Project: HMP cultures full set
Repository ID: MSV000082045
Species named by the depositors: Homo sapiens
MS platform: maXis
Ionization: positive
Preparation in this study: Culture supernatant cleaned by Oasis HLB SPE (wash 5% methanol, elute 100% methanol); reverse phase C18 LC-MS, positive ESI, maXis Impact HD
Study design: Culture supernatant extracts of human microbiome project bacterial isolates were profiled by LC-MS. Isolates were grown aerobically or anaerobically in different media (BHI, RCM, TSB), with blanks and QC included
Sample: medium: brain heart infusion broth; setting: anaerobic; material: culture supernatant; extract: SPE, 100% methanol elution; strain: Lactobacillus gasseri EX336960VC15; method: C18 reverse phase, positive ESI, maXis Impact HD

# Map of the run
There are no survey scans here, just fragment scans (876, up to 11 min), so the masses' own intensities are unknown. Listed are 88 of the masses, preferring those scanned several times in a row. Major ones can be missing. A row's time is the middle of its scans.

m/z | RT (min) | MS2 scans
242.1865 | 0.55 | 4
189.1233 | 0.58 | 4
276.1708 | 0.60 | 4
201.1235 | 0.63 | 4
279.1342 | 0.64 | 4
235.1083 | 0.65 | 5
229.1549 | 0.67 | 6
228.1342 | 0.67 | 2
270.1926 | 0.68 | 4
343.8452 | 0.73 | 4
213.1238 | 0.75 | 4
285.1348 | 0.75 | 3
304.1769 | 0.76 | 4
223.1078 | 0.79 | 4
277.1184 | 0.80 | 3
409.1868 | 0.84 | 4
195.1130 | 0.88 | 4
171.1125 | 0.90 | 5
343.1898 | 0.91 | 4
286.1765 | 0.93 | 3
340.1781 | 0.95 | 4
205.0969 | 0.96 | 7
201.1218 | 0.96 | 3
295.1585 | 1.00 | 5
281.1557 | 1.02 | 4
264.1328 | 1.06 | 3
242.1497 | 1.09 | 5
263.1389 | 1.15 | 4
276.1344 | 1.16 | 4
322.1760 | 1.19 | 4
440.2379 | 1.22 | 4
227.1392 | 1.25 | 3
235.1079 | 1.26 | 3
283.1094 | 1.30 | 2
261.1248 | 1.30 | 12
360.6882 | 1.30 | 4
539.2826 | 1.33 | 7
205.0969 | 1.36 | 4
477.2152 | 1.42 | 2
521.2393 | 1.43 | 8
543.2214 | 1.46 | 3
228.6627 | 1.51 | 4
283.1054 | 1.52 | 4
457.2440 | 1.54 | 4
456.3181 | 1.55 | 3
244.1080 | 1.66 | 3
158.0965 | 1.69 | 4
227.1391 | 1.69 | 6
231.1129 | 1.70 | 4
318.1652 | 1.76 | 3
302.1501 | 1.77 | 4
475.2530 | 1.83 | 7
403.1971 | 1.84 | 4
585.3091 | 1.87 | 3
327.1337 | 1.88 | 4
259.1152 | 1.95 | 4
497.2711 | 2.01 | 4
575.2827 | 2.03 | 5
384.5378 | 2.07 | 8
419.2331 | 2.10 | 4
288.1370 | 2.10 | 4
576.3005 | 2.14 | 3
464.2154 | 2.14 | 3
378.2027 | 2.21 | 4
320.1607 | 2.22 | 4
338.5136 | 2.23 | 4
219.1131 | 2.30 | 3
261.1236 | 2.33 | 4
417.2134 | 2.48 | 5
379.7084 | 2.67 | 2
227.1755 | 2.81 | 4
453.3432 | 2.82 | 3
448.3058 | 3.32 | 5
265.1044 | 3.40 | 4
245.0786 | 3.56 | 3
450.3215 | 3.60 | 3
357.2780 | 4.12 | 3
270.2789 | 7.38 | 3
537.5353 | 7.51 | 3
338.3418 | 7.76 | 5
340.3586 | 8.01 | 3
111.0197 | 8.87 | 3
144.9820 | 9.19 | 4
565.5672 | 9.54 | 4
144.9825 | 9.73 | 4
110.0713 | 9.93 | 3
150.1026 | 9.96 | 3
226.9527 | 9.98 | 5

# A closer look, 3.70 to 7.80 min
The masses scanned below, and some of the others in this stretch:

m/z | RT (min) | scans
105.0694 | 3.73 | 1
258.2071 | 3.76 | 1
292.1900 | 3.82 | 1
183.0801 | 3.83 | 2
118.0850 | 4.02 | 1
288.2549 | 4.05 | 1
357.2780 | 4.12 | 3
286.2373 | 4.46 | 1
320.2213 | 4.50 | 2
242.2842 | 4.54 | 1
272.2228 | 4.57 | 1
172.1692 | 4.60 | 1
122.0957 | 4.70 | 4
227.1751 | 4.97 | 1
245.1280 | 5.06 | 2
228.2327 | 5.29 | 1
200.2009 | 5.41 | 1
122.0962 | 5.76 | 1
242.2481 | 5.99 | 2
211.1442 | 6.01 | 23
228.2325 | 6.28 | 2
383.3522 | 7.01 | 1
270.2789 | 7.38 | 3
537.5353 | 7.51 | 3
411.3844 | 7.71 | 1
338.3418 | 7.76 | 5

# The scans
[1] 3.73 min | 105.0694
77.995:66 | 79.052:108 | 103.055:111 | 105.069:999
Composition C8H9+; not identified further. A better scan would help confirm this.

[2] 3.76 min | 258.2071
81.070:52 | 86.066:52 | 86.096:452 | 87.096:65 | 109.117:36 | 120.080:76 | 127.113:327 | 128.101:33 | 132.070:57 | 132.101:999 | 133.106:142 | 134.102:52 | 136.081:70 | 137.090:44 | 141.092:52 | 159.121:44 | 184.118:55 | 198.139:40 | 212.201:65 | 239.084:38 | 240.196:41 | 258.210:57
Likely formula C14H27NO3 ([M+H]+, ion C14H28NO3+). Likely class: Carboxylic acids and derivatives. A better scan would help confirm this.
Candidates for C14H27NO3 [M+H]+, with the chance of each:
Leu-C8:0, CCCCCCCC(=O)NC(CC(C)C)C(=O)O (0.19)
2-(3,5-dimethylhexanoylamino)hexanoic acid, CCCCC(NC(=O)CC(C)CC(C)C)C(=O)O (0.03)
something else (0.78)

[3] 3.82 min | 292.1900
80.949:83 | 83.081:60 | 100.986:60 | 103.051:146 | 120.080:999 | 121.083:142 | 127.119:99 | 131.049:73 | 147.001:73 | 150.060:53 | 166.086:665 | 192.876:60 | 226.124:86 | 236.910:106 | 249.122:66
Likely formula C17H25NO3 ([M+H]+, ion C17H26NO3+). Likely class: Carboxylic acids and derivatives. A better scan would help confirm this.
Candidates for C17H25NO3 [M+H]+, with the chance of each:
Phe-C8:0, CCCCCCCC(=O)NC(Cc1ccccc1)C(=O)O (0.17)
something else (0.83)

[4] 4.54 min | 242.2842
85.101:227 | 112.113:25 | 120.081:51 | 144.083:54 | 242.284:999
Composition C16H36N+; not identified further. Likely class: Organonitrogen compounds.

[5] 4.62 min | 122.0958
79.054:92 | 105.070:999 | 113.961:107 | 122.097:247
Assigned ions: 105.070 C8H9+, 79.054 C6H7+. Composition C8H12N+; not identified further.

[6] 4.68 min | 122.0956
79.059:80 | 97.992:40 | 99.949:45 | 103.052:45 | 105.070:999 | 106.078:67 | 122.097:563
Composition C8H12N+; not identified further. Likely class: Benzene and substituted derivatives.

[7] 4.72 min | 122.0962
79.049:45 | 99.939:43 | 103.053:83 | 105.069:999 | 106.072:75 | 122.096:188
Composition C8H12N+; not identified further. Likely class: Benzene and substituted derivatives.

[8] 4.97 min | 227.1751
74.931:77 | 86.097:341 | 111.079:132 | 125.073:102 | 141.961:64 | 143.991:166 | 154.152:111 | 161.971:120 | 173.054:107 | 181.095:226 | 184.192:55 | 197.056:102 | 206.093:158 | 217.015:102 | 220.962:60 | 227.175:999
Likely formula C12H22N2O2 ([M+H]+, ion C12H23N2O2+).

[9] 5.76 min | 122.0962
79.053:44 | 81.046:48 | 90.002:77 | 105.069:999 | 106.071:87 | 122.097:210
Assigned ions: 105.069 C8H9+, 79.053 C6H7+. Composition C8H12N+; not identified further. Likely class: Benzene and substituted derivatives.

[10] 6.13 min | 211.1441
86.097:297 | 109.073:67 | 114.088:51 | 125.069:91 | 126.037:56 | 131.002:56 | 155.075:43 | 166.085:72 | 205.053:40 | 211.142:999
Peaks explained: 166.085 C9H12NO2+, 125.069 C6H9N2O+, 86.097 C5H12N+. Likely formula C11H18N2O2 ([M+H]+, ion C11H19N2O2+).

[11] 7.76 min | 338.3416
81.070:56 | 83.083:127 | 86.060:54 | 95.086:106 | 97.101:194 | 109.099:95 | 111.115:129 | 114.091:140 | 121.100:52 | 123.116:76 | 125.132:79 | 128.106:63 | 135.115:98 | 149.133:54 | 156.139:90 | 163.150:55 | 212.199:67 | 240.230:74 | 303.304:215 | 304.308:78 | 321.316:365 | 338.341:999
Assigned ions: 321.316 C22H41O+, 303.304 C22H39+, 135.115 C10H15+, 114.091 C6H12NO+, 97.101 C7H13+, 95.086 C7H11+. Likely formula C22H43NO ([M+H]+, ion C22H44NO+).

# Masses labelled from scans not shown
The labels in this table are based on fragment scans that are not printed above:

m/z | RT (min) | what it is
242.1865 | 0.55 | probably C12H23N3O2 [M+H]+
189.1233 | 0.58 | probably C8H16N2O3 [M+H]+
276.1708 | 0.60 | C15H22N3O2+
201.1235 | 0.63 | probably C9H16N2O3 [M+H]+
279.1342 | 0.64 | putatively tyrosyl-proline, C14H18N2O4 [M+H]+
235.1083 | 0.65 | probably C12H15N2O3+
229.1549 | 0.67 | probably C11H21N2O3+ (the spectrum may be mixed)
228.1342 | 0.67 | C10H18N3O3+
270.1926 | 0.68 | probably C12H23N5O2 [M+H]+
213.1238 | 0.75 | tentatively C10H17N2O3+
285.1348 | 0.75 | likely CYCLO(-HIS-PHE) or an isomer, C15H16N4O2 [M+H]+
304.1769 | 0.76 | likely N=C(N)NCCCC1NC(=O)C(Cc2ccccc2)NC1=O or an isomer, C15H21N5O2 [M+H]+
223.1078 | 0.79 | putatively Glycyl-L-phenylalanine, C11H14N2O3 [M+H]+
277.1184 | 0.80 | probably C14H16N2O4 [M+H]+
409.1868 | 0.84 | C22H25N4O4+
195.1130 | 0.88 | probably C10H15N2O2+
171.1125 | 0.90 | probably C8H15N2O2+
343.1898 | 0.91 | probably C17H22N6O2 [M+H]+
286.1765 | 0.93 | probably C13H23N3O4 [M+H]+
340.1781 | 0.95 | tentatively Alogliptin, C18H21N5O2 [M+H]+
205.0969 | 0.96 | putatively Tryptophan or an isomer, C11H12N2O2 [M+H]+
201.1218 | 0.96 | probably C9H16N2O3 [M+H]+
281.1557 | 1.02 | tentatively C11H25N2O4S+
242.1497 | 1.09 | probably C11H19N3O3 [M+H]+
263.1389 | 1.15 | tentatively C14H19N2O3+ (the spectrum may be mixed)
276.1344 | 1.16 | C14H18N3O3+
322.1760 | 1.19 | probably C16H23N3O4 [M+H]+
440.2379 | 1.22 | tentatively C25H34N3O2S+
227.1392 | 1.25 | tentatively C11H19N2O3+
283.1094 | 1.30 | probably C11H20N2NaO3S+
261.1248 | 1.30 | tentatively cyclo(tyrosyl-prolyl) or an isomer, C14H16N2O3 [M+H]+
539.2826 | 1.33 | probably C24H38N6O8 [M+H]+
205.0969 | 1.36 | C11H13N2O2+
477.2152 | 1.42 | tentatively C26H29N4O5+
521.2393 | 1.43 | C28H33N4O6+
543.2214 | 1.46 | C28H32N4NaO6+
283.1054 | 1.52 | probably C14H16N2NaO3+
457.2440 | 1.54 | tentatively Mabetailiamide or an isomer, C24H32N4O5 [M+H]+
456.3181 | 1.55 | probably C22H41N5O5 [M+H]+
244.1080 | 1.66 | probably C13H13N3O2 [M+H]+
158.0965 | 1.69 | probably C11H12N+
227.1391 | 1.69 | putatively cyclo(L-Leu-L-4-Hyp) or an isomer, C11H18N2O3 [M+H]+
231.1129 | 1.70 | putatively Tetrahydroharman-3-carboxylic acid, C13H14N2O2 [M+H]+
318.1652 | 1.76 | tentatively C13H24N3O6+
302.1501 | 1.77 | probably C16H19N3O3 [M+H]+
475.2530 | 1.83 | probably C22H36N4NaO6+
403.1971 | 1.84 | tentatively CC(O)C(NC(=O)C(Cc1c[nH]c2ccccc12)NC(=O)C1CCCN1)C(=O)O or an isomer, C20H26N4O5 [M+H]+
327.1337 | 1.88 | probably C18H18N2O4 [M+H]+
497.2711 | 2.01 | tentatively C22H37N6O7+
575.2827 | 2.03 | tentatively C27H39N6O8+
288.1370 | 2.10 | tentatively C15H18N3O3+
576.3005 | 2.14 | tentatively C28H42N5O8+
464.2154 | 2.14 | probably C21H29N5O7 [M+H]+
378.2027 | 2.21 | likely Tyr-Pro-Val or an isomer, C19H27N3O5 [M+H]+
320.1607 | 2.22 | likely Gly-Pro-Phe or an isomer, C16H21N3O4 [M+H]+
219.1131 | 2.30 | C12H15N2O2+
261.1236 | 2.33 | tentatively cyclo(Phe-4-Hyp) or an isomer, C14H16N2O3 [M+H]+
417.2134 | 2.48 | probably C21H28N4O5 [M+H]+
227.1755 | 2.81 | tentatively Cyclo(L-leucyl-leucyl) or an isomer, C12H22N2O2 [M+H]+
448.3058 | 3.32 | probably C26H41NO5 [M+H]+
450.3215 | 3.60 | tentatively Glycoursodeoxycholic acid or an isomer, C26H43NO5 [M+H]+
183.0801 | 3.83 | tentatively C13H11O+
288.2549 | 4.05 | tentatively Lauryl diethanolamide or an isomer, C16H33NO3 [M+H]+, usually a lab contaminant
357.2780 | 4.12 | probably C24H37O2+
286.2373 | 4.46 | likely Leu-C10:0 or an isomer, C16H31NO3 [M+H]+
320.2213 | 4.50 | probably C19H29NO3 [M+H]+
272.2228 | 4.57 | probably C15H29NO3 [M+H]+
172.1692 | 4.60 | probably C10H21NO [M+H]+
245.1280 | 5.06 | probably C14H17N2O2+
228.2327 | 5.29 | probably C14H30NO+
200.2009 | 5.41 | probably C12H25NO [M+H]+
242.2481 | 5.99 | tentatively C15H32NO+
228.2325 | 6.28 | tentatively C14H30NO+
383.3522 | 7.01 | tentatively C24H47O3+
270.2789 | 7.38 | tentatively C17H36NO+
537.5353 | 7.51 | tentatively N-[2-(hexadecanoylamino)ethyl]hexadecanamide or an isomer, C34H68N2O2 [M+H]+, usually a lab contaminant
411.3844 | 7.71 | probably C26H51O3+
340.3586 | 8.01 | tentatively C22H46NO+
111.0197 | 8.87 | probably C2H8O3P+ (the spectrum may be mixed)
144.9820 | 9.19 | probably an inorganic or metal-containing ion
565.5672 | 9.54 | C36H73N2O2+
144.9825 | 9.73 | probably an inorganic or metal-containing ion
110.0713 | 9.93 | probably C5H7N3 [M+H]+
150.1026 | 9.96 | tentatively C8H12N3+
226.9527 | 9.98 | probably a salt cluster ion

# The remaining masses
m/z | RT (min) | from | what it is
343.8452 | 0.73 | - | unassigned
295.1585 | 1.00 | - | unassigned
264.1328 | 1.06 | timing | probably [M+Na]+ of the molecule that gives 242.1497 (C11H19N3O3)
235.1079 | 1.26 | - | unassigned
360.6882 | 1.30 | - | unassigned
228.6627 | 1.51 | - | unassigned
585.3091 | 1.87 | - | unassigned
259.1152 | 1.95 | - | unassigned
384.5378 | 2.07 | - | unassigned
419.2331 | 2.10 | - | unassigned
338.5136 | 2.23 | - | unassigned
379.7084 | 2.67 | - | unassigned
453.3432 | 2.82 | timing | probably [2M+H]+ of the molecule that gives 227.1755 (tentatively Cyclo(L-leucyl-leucyl) or an isomer)
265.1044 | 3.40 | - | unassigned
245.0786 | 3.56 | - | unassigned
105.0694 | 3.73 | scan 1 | probably C8H9+
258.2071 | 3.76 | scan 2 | probably C14H27NO3 [M+H]+
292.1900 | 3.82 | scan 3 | probably C17H25NO3 [M+H]+
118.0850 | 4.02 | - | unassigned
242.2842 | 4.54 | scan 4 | C16H36N+
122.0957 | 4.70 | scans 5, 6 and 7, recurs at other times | C8H12N+ (perhaps background, or a peak's tail)
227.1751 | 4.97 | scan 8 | probably C12H22N2O2 [M+H]+
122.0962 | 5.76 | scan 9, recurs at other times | C8H12N+ (perhaps background, or a peak's tail)
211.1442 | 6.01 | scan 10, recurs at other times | probably C11H18N2O2 [M+H]+ (perhaps background, or a peak's tail)
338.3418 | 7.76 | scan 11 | probably C22H43NO [M+H]+

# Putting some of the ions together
- At 1.09 min, 2 masses probably come from one molecule, C11H19N3O3: 242.1497 [M+H]+ and 264.1328 [M+Na]+.
- At 2.81 min, 2 masses probably come from one molecule, tentatively Cyclo(L-leucyl-leucyl) or an isomer (C12H22N2O2): 227.1755 [M+H]+ and 453.3432 [2M+H]+.